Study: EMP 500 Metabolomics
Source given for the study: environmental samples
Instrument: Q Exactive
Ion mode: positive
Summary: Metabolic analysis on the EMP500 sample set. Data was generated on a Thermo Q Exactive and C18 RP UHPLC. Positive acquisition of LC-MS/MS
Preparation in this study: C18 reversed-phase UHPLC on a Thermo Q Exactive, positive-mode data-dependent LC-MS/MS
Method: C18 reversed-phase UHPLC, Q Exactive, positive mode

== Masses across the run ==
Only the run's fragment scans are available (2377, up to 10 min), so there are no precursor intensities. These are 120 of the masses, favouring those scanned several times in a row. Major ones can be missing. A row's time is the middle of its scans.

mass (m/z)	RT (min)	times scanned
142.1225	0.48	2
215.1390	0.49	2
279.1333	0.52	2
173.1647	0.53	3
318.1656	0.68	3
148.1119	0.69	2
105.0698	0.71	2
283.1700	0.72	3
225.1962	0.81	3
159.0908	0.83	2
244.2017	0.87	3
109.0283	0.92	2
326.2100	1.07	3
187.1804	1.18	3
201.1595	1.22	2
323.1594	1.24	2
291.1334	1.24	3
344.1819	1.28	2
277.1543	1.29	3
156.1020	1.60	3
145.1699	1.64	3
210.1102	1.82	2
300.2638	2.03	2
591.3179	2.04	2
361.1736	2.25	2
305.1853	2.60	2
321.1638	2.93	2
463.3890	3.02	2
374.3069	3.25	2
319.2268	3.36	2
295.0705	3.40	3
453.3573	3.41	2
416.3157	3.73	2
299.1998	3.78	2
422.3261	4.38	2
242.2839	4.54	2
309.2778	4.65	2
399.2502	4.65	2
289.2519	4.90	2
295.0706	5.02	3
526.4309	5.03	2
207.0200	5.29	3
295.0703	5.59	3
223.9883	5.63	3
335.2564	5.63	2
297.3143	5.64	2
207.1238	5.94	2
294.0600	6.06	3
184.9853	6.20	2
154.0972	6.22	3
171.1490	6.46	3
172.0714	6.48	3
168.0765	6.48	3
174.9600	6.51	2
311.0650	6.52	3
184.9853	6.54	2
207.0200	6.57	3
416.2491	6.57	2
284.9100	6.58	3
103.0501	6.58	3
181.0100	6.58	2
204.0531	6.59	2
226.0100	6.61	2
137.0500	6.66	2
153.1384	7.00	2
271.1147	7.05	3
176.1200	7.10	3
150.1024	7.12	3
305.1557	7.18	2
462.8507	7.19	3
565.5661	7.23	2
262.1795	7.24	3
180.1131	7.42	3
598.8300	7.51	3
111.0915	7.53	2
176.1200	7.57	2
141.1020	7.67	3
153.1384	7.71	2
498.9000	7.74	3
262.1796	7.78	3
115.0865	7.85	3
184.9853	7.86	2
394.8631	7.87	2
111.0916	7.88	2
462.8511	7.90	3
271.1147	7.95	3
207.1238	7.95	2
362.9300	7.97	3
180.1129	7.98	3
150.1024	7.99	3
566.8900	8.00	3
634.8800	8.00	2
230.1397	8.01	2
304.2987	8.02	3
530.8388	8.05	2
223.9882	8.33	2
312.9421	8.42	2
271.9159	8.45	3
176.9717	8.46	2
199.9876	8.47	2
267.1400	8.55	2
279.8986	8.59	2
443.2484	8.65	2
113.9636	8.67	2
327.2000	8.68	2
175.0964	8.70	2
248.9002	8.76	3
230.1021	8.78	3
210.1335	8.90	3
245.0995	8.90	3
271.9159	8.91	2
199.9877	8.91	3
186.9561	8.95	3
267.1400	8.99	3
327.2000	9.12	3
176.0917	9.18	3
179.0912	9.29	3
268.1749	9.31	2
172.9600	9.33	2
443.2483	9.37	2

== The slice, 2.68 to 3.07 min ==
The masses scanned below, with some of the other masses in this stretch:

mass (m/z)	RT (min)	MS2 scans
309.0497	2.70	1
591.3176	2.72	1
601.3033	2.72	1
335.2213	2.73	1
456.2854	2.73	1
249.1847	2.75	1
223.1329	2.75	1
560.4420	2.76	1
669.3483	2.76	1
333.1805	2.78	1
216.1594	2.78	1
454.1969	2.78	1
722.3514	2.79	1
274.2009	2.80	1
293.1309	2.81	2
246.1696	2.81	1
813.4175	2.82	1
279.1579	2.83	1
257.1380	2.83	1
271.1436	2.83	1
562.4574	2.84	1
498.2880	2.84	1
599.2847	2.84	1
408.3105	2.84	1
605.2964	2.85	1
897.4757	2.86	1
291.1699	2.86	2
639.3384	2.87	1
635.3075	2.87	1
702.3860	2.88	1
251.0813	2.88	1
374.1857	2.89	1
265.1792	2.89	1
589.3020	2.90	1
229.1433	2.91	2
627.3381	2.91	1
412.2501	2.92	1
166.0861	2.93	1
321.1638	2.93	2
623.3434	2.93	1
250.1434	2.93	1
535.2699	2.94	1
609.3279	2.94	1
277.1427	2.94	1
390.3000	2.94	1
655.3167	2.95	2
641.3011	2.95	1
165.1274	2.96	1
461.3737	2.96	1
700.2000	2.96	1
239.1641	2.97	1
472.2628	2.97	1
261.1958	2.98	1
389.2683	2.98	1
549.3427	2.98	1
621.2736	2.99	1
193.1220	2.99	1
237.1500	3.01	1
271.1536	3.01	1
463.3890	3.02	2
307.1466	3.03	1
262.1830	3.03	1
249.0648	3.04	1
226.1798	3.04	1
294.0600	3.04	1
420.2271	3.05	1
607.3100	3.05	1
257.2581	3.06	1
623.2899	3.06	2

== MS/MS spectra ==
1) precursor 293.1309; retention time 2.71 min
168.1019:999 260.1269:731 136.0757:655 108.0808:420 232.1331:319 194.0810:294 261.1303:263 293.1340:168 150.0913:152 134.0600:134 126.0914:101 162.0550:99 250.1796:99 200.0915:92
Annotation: Low-mass fragments fit 150.0913 C9H12NO+, 136.0757 C8H10NO+, 126.0914 C7H12NO+, 108.0808 C7H10N+.

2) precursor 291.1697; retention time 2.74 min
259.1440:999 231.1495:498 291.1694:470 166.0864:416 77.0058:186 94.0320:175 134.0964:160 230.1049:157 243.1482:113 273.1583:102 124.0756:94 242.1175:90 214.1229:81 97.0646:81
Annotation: Tentative composition C16H23N2O3+.
Annotated peaks: 291.1694 precursor; 259.1440 C15H19N2O2+ (loss of CH4O); 243.1482 C15H19N2O+ (loss of CH4O2); 242.1175 C15H16NO2+; 231.1495 C14H19N2O+ (loss of C2H4O2); 230.1049 C13H14N2O2+•; 214.1229 C14H16NO+ (loss of C2H7NO2); 166.0864 C9H12NO2+; 134.0964 C9H12N+; 124.0756 C7H10NO+; 97.0646 C6H9O+

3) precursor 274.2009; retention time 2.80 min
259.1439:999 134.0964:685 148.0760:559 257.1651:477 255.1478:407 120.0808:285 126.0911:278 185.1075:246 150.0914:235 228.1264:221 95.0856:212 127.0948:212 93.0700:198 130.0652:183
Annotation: Ion formula C14H28NO4+; adduct and structure open. This scan alone may not settle the call.
Annotated peaks: 150.0914 C9H12NO+; 95.0856 C7H11+; 93.0700 C7H9+

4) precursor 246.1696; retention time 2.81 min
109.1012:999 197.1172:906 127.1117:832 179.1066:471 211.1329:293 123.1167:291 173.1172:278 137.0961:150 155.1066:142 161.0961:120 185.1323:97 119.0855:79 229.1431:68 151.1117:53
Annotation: Ion formula C12H24NO4+; adduct and structure open. Likely class: Keto acids and derivatives.
Annotated peaks: 229.1431 C12H21O4+ (loss of NH3); 211.1329 C12H19O3+ (loss of H2O + NH3); 197.1172 C11H17O3+; 179.1066 C11H15O2+; 173.1172 C9H17O3+ (loss of C3H7NO); 161.0961 C11H13O+; 155.1066 C9H15O2+ (loss of C3H9NO2); 151.1117 C10H15O+; 137.0961 C9H13O+; 127.1117 C8H15O+; 123.1167 C9H15+; 119.0855 C9H11+; 109.1012 C8H13+

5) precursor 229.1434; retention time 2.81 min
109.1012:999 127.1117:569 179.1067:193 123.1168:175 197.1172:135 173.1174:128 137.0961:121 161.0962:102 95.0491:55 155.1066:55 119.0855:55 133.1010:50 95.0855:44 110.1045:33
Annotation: Ion C12H21O4+, likely [M+H]+ of C12H20O4; structure open. Likely class: Keto acids and derivatives.
Annotated peaks: 197.1172 C11H17O3+ (loss of CH4O); 179.1067 C11H15O2+; 173.1174 C9H17O3+ (loss of C3H4O); 161.0962 C11H13O+; 155.1066 C9H15O2+ (loss of C3H6O2); 137.0961 C9H13O+ (loss of C3H8O3); 133.1010 C10H13+; 127.1117 C8H15O+; 123.1168 C9H15+; 119.0855 C9H11+; 109.1012 C8H13+; 95.0855 C7H11+; 95.0491 C6H7O+

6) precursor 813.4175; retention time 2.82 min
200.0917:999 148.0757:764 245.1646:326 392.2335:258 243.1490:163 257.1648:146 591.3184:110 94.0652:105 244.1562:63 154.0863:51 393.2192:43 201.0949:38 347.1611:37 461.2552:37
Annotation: Low-mass fragments fit 154.0863 C8H12NO2+, 94.0652 C6H8N+.

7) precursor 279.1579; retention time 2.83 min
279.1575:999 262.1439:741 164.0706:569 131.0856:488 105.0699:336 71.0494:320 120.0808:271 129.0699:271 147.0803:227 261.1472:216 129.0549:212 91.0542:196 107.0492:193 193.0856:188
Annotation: Losses from the precursor: H2O to 261.1472. Low-mass fragments fit 131.0856 C10H11+, 129.0699 C10H9+, 129.0549 C6H9O3+, 120.0808 C8H10N+, 107.0492 C7H7O+, 105.0699 C8H9+, 91.0542 C7H7+, 71.0494 C4H7O+.

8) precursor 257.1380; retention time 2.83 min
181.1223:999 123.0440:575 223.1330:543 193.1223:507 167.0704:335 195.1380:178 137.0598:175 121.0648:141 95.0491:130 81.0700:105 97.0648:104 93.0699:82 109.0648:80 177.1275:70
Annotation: Ion C13H21O5+, likely [M+H]+ of C13H20O5; structure open.
Annotated peaks: 195.1380 C12H19O2+ (loss of CH2O3); 193.1223 C12H17O2+ (loss of CH2O2 + H2O); 181.1223 C11H17O2+ (loss of C2H4O3); 177.1275 C12H17O+ (loss of CH4O4); 167.0704 C9H11O3+ (loss of C4H10O2); 137.0598 C8H9O2+; 123.0440 C7H7O2+; 121.0648 C8H9O+; 109.0648 C7H9O+; 97.0648 C6H9O+; 95.0491 C6H7O+; 93.0699 C7H9+; 81.0700 C6H9+

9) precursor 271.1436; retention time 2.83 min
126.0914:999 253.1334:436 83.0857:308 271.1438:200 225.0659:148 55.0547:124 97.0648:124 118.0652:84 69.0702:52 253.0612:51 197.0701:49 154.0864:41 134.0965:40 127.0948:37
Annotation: Ion formula C16H19N2O2+; adduct and structure open.
Annotated peaks: 271.1438 precursor; 253.1334 C16H17N2O+ (loss of H2O); 197.0701 C12H9N2O+ (loss of C4H10O); 154.0864 C8H12NO2+; 126.0914 C7H12NO+; 118.0652 C8H8N+; 97.0648 C6H9O+; 83.0857 C6H11+; 69.0702 C5H9+; 55.0547 C4H7+

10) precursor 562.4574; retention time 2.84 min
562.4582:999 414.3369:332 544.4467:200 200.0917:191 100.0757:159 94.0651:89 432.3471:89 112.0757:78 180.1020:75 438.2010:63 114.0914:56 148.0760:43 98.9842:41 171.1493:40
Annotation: Tentative composition C33H60N3O4+.
Annotated peaks: 562.4582 precursor; 544.4467 C33H58N3O3+ (loss of H2O); 432.3471 C27H46NO3+; 414.3369 C27H44NO2+; 200.0917 C9H14NO4+; 180.1020 C10H14NO2+; 171.1493 C9H19N2O+; 148.0760 C9H10NO+; 114.0914 C6H12NO+; 112.0757 C6H10NO+; 100.0757 C5H10NO+; 94.0651 C6H8N+
Structure candidates for C33H59N3O4 [M+H]+, most likely first: CC(=O)NCCCCNCCCNC(=O)CCC(C)C1CCC2C3CCC4CC(O)CCC4(C)C3CC(O)C12C: 8%; CC(=O)NCCCCNCCCNC(=O)CCC(C)C1CCC2C3CC(O)C4CC(O)CCC4(C)C3CCC12C: 3%; not listed: 89%

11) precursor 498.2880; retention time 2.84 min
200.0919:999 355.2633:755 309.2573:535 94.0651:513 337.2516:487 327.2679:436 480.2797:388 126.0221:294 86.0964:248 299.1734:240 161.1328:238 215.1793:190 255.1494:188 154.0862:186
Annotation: Ion formula C26H44NO6S+; adduct and structure open. Likely class: Steroids and steroid derivatives.
Annotated peaks: 480.2797 C26H42NO5S+ (loss of H2O); 355.2633 C24H35O2+; 337.2516 C24H33O+; 327.2679 C23H35O+; 309.2573 C23H33+; 299.1734 C15H25NO5+•; 215.1793 C16H23+; 200.0919 C9H14NO4+; 161.1328 C12H17+; 154.0862 C8H12NO2+; 126.0221 C2H8NO3S+; 94.0651 C6H8N+; 86.0964 C5H12N+

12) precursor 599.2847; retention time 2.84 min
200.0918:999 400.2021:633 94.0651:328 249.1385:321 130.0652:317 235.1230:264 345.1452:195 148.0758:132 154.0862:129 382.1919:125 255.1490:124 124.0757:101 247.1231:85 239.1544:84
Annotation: Tentative composition C26H43N6O8S+. This spectrum alone may not be enough to confirm it.
Annotated peaks: 200.0918 C9H14NO4+; 154.0862 C8H12NO2+; 148.0758 C9H10NO+; 130.0652 C9H8N+; 124.0757 C7H10NO+; 94.0651 C6H8N+

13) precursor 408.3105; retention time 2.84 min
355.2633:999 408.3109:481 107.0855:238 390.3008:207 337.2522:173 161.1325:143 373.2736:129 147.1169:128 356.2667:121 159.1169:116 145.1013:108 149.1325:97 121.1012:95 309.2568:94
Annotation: Ion formula C24H42NO4+; adduct and structure open. Likely class: Steroids and steroid derivatives.
Annotated peaks: 408.3109 precursor; 390.3008 C24H40NO3+ (loss of H2O); 373.2736 C24H37O3+ (loss of H2O + NH3); 355.2633 C24H35O2+ (loss of 2 H2O + NH3); 337.2522 C24H33O+; 309.2568 C23H33+; 161.1325 C12H17+; 159.1169 C12H15+; 149.1325 C11H17+; 147.1169 C11H15+; 145.1013 C11H13+; 121.1012 C9H13+; 107.0855 C8H11+

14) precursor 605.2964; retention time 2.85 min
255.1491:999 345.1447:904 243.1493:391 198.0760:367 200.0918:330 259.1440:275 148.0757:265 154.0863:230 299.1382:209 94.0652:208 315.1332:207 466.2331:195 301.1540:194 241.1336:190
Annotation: Ion C33H41N4O7+, likely [M+H]+ of C33H40N4O7; structure open. Likely class: Tetrapyrroles and derivatives.
Annotated peaks: 466.2331 C26H32N3O5+; 345.1447 C18H21N2O5+; 315.1332 C17H19N2O4+; 301.1540 C17H21N2O3+; 299.1382 C17H19N2O3+; 259.1440 C15H19N2O2+; 255.1491 C16H19N2O+; 243.1493 C15H19N2O+; 241.1336 C15H17N2O+; 200.0918 C9H14NO4+; 198.0760 C9H12NO4+; 154.0863 C8H12NO2+; 148.0757 C9H10NO+; 94.0652 C6H8N+

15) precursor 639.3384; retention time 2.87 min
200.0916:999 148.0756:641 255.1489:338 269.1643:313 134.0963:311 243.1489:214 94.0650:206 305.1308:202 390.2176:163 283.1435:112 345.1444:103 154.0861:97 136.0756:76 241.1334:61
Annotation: Low-mass fragments fit 136.0756 C8H10NO+, 134.0963 C9H12N+, 94.0650 C6H8N+.

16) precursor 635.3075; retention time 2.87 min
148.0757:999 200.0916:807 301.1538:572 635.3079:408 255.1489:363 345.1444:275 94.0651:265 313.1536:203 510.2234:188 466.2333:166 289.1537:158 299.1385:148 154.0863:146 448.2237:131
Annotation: Low-mass fragments fit 154.0863 C8H12NO2+, 94.0651 C6H8N+.

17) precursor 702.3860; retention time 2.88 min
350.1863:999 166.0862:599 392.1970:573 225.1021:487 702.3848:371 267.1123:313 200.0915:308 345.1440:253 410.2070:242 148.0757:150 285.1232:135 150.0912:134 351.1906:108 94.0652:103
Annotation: Low-mass fragments fit 94.0652 C6H8N+.

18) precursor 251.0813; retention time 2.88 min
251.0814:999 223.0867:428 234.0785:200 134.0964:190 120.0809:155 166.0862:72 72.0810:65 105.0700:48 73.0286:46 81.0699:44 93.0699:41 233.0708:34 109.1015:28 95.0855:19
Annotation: Ion C15H11N2O2+, likely [M+H]+ of C15H10N2O2; structure open.
Annotated peaks: 251.0814 precursor; 234.0785 C15H10N2O+•; 233.0708 C15H9N2O+ (loss of H2O); 223.0867 C14H11N2O+ (loss of CO); 73.0286 C3H5O2+
Structure candidates for C15H10N2O2 [M+H]+, most likely first: 5-hydroxy-10H-indolo[3,2-b]quinolin-11-one, O=c1c2ccccc2n(O)c2c1[nH]c1ccccc12: 45%; 12-hydroxy-12H-indolo[2,1-b]quinazolin-6-one, O=C1C2=Nc3ccccc3C(O)N2c2ccccc21: 6%; 10-hydroxy-5H-indolo[3,2-b]quinolin-11-one, O=c1c2ccccc2[nH]c2c3ccccc3n(O)c12: 6%; 10-hydroxy-5-oxidoindolo[3,2-b]quinolin-5-ium, [O-][n+]1c2ccccc2cc2c1c1ccccc1n2O: 6%; not listed: 37%

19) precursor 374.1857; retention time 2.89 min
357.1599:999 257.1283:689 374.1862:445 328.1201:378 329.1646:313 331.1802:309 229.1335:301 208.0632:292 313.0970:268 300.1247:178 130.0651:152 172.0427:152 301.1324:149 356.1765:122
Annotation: Ion C23H24N3O2+, likely [M+H]+ of C23H23N3O2; structure open.
Annotated peaks: 374.1862 precursor; 357.1599 C23H21N2O2+ (loss of NH3); 356.1765 C23H22N3O+ (loss of H2O); 331.1802 C22H23N2O+ (loss of HNCO); 329.1646 C22H21N2O+ (loss of CH3NO); 328.1201 C21H16N2O2+•; 301.1324 C20H17N2O+ (loss of C3H7NO); 300.1247 C20H16N2O+•; 257.1283 C15H17N2O2+; 229.1335 C14H17N2O+; 208.0632 C13H8N2O+•; 130.0651 C9H8N+

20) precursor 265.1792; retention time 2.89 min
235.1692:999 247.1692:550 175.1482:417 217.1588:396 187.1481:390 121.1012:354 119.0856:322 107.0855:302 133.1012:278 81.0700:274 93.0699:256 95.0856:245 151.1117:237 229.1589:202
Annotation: Level 3: related to the [M+H]+ ion of 7-methylidene-10-oxo-4-propan-2-ylundec-5-enoic acid, C=C(C=CC(CCC(=O)O)C(C)C)CCC(C)=O, with +C (+12.0000 Da). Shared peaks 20, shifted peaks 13. Ion C16H25O3+, neutral C16H24O3. The scaffold is a hypothesis.
Annotated peaks: 247.1692 C16H23O2+ (loss of H2O); 235.1692 C15H23O2+ (loss of CH2O); 229.1589 C16H21O+ (loss of 2 H2O); 217.1588 C15H21O+ (loss of CH4O2); 187.1481 C14H19+ (loss of C2H6O3); 175.1482 C13H19+ (loss of C3H6O3); 151.1117 C10H15O+; 133.1012 C10H13+; 121.1012 C9H13+; 119.0856 C9H11+; 107.0855 C8H11+; 95.0856 C7H11+; 93.0699 C7H9+; 81.0700 C6H9+

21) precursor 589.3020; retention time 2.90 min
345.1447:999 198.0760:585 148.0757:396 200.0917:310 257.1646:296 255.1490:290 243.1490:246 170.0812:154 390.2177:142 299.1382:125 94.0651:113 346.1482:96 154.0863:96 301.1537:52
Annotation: Tentatively C=CC1=C(C)C(=O)NC1Cc1[nH]c(Cc2[nH]c3c(c2C)C(=O)CC3=C2NC(C(=O)O)C(C)C2CCC(=O)O)c(CC)c1C or a related isomer (C33H40N4O6, [M+H]+).
Annotated peaks: 390.2177 C24H28N3O2+; 345.1447 C18H21N2O5+; 301.1537 C17H21N2O3+; 299.1382 C17H19N2O3+; 257.1646 C16H21N2O+; 255.1490 C16H19N2O+; 243.1490 C15H19N2O+; 200.0917 C9H14NO4+; 198.0760 C9H12NO4+; 170.0812 C8H12NO3+; 154.0863 C8H12NO2+; 148.0757 C9H10NO+; 94.0651 C6H8N+
Structure candidates for C33H40N4O6 [M+H]+, most likely first: C=CC1=C(C)C(=O)NC1Cc1[nH]c(Cc2[nH]c3c(c2C)C(=O)CC3=C2NC(C(=O)O)C(C)C2CCC(=O)O)c(CC)c1C: 22%; C=CC1=C(C)C(=O)NC1Cc1[nH]c(Cc2[nH]c3c(c2C)C(=O)CC3=C2NC(CC(=O)O)C(C)C2CC(=O)O)c(CC)c1C: 4%; not listed: 74%

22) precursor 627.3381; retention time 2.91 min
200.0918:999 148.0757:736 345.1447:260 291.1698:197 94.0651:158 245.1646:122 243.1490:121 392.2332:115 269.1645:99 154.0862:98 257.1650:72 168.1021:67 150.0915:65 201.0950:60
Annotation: Ion C33H47N4O8+, likely [M+H]+ of C33H46N4O8; structure open. Likely class: Tetrapyrroles and derivatives. This scan alone may not settle the call.
Annotated peaks: 392.2332 C24H30N3O2+; 345.1447 C18H21N2O5+; 291.1698 C16H23N2O3+; 269.1645 C17H21N2O+; 257.1650 C16H21N2O+; 245.1646 C15H21N2O+; 243.1490 C15H19N2O+; 200.0918 C9H14NO4+; 168.1021 C9H14NO2+; 154.0862 C8H12NO2+; 150.0915 C9H12NO+; 148.0757 C9H10NO+; 94.0651 C6H8N+

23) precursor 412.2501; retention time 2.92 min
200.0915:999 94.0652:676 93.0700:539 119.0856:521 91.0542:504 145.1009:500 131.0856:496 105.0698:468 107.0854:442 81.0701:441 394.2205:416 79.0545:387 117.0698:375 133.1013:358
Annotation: Formula candidates: C22H38NO4S+, score 0.77. If C22H38NO4S+: assigned ions: 200.0915 C9H14NO4+, 145.1009 C11H13+, 133.1013 C10H13+, 131.0856 C10H11+, 119.0856 C9H11+, 117.0698 C9H9+, 107.0854 C8H11+, 105.0698 C8H9+, 94.0652 C6H8N+, 93.0700 C7H9+, 91.0542 C7H7+, 81.0701 C6H9+, 79.0545 C6H7+.

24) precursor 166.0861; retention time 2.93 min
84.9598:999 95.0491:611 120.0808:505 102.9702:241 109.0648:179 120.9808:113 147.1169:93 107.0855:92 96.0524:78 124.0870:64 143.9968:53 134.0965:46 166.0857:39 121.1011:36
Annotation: Ion formula C9H12NO2+; adduct and structure open.

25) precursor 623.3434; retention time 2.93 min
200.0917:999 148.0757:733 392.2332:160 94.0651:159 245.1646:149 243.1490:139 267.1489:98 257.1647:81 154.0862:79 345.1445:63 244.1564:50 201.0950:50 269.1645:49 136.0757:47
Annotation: Low-mass fragments fit 154.0862 C8H12NO2+, 94.0651 C6H8N+.

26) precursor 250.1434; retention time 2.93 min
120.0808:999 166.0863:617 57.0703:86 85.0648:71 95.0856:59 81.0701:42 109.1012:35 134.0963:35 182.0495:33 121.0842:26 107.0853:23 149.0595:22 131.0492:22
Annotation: Ion formula C14H20NO3+; adduct and structure open. Likely class: Carboxylic acids and derivatives.
Annotated peaks: 166.0863 C9H12NO2+ (loss of C5H8O); 120.0808 C8H10N+; 95.0856 C7H11+; 85.0648 C5H9O+; 81.0701 C6H9+; 57.0703 C4H9+

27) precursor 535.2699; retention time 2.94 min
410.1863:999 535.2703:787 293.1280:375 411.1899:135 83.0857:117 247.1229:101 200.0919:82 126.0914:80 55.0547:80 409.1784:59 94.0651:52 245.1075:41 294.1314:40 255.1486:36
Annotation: Tentative composition C33H35N4O3+.
Annotated peaks: 535.2703 precursor; 410.1863 C26H24N3O2+; 293.1280 C18H17N2O2+; 247.1229 C17H15N2+; 245.1075 C17H13N2+; 126.0914 C7H12NO+; 94.0651 C6H8N+; 83.0857 C6H11+; 55.0547 C4H7+

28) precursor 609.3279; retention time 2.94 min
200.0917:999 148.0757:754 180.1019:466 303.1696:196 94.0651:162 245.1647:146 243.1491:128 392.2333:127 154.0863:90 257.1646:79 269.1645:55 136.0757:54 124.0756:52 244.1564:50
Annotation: Ion C33H45N4O7+, likely [M+H]+ of C33H44N4O7; structure open. Likely class: Tetrapyrroles and derivatives. This scan alone may not settle the call.
Annotated peaks: 392.2333 C24H30N3O2+; 303.1696 C17H23N2O3+; 269.1645 C17H21N2O+; 257.1646 C16H21N2O+; 245.1647 C15H21N2O+; 243.1491 C15H19N2O+; 200.0917 C9H14NO4+; 180.1019 C10H14NO2+; 154.0863 C8H12NO2+; 148.0757 C9H10NO+; 136.0757 C8H10NO+; 124.0756 C7H10NO+; 94.0651 C6H8N+
Structure candidates for C33H44N4O7 [M+H]+, most likely first: CCC1=C(C)C(Cc2[nH]c(Cc3[nH]c(CC4NC(=O)C(C)=C4CCO)c(C)c3CCC(=O)O)c(CCC(=O)O)c2C)NC1=O: 25%; CC=C1C(=O)NC(Cc2[nH]c(Cc3[nH]c(=CC4NC(=O)C(C)C4CC)c(=CO)c3CCC(=O)O)c(CCC(=O)O)c2C)C1C: 3%; CCC1C(=O)NC(Cc2[nH]c(Cc3[nH]c(C=C4NC(=O)C(C)C4CC)c(C)c3CCC(=O)O)c(CCC(=O)O)c2C)C1=CO: 3%; not listed: 69%

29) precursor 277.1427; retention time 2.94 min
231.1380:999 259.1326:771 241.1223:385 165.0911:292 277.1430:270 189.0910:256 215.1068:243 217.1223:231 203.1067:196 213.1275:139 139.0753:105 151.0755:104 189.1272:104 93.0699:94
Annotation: Ion C16H21O4+, likely [M+H]+ of C16H20O4; structure open.
Annotated peaks: 277.1430 precursor; 259.1326 C16H19O3+ (loss of H2O); 241.1223 C16H17O2+ (loss of 2 H2O); 231.1380 C15H19O2+ (loss of CH2O2); 217.1223 C14H17O2+ (loss of C2H4O2); 215.1068 C14H15O2+ (loss of C2H6O2); 213.1275 C15H17O+ (loss of CH2O2 + H2O); 203.1067 C13H15O2+ (loss of C3H6O2); 189.1272 C13H17O+ (loss of C3H4O3); 189.0910 C12H13O2+ (loss of C4H8O2); 165.0911 C10H13O2+; 151.0755 C9H11O2+; 139.0753 C8H11O2+; 93.0699 C7H9+
Structure candidates, most likely first: CC1=C(C)C(=O)C(CCC2(C)CCC(=O)O2)=C(C)C1=O as [M+H]+: 21%; CC(=CCC1=C(C)C(=O)C(C)=C(C)C1=O)CCC(=O)O as [M+H]+: 16%; Tocopheronic acid, CC1=C(C)C(=O)C(CCC(C)(O)CCC(=O)O)=C(C)C1=O as [M+H-H2O]+: 7%; not listed: 56%

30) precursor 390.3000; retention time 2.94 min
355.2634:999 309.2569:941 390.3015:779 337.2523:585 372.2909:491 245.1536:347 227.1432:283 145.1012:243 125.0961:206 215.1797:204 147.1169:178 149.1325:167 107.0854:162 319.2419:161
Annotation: Ion formula C24H40NO3+; adduct and structure open. Likely class: Steroids and steroid derivatives.
Annotated peaks: 390.3015 precursor; 372.2909 C24H38NO2+ (loss of H2O); 355.2634 C24H35O2+ (loss of H2O + NH3); 337.2523 C24H33O+ (loss of 2 H2O + NH3); 319.2419 C24H31+; 309.2569 C23H33+; 245.1536 C16H21O2+; 215.1797 C16H23+; 149.1325 C11H17+; 147.1169 C11H15+; 145.1012 C11H13+; 125.0961 C8H13O+; 107.0854 C8H11+

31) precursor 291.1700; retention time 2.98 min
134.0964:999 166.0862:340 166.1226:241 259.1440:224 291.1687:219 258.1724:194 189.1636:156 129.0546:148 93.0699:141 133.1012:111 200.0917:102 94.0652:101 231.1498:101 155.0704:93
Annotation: Tentative composition C16H23N2O3+.
Annotated peaks: 291.1687 precursor; 259.1440 C15H19N2O2+ (loss of CH4O); 231.1498 C14H19N2O+ (loss of C2H4O2); 189.1636 C14H21+; 166.1226 C10H16NO+; 166.0862 C9H12NO2+; 155.0704 C8H11O3+; 134.0964 C9H12N+; 133.1012 C10H13+; 129.0546 C6H9O3+; 94.0652 C6H8N+; 93.0699 C7H9+

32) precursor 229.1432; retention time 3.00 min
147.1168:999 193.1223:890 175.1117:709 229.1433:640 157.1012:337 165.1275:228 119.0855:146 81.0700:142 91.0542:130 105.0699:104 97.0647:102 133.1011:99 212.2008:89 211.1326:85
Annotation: Likely the lipid FA 12:2;O2 (C12H20O4, [M+H]+).
Annotated peaks: 229.1433 precursor; 211.1326 C12H19O3+ (loss of H2O); 193.1223 C12H17O2+ (loss of 2 H2O); 175.1117 C12H15O+ (loss of 3 H2O); 165.1275 C11H17O+ (loss of CH2O2 + H2O); 157.1012 C12H13+; 147.1168 C11H15+; 133.1011 C10H13+; 119.0855 C9H11+; 105.0699 C8H9+; 97.0647 C6H9O+; 91.0542 C7H7+; 81.0700 C6H9+

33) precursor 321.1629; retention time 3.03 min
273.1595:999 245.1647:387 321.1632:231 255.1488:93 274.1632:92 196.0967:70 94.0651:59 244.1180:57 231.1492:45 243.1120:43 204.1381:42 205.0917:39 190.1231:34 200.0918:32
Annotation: Formula candidates: C17H25N2O2S+, score 0.34. Losses from the precursor: CH4S to 273.1595. Low-mass fragments fit 94.0651 C6H8N+.

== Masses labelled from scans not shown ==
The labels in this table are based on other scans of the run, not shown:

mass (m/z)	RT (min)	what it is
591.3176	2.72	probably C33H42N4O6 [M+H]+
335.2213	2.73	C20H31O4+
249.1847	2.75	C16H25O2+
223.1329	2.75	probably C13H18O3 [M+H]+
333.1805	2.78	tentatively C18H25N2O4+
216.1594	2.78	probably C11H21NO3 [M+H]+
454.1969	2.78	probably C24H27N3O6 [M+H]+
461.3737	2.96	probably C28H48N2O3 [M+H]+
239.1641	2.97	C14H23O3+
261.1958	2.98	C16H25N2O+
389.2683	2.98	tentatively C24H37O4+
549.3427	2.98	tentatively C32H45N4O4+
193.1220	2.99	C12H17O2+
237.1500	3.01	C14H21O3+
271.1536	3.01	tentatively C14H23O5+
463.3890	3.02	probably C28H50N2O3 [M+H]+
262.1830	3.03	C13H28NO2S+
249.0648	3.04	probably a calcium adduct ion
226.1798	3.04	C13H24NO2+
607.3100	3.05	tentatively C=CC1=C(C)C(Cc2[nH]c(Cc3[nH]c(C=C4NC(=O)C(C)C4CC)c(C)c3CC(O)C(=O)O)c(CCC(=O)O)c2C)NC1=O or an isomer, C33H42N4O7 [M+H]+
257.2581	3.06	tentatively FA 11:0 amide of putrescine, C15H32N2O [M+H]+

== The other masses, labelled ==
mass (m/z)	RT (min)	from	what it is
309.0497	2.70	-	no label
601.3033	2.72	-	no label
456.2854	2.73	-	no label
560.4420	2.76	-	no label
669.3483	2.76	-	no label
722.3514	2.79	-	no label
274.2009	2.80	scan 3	probably C14H28NO4+
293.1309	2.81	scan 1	no label
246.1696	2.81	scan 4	C12H24NO4+
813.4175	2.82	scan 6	no label
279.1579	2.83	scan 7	no label
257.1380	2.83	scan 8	probably C13H20O5 [M+H]+
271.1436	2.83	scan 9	C16H19N2O2+
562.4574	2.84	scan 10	tentatively C33H60N3O4+
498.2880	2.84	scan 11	C26H44NO6S+
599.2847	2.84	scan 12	tentatively C26H43N6O8S+
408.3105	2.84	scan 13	C24H42NO4+
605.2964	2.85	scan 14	probably C33H40N4O7 [M+H]+
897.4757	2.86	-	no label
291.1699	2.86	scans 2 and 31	tentatively C16H23N2O3+
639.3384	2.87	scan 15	no label
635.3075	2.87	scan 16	no label
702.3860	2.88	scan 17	no label
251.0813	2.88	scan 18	probably C15H10N2O2 [M+H]+
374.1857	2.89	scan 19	probably C23H23N3O2 [M+H]+
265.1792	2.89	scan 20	probably C16H24O3 [M+H]+
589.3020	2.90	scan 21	tentatively C=CC1=C(C)C(=O)NC1Cc1[nH]c(Cc2[nH]c3c(c2C)C(=O)CC3=C2NC(C(=O)O)C(C)C2CCC(=O)O)c(CC)c1C or an isomer, C33H40N4O6 [M+H]+
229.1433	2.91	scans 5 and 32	likely FA 12:2;O2, C12H20O4 [M+H]+
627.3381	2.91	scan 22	probably C33H46N4O8 [M+H]+
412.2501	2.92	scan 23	no label
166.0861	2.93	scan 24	probably C9H12NO2+
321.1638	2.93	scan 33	no label
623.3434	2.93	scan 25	no label
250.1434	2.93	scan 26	C14H20NO3+
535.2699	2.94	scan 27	tentatively C33H35N4O3+
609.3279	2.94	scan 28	probably C33H44N4O7 [M+H]+
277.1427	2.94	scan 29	probably C16H20O4 [M+H]+
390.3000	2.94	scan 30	C24H40NO3+
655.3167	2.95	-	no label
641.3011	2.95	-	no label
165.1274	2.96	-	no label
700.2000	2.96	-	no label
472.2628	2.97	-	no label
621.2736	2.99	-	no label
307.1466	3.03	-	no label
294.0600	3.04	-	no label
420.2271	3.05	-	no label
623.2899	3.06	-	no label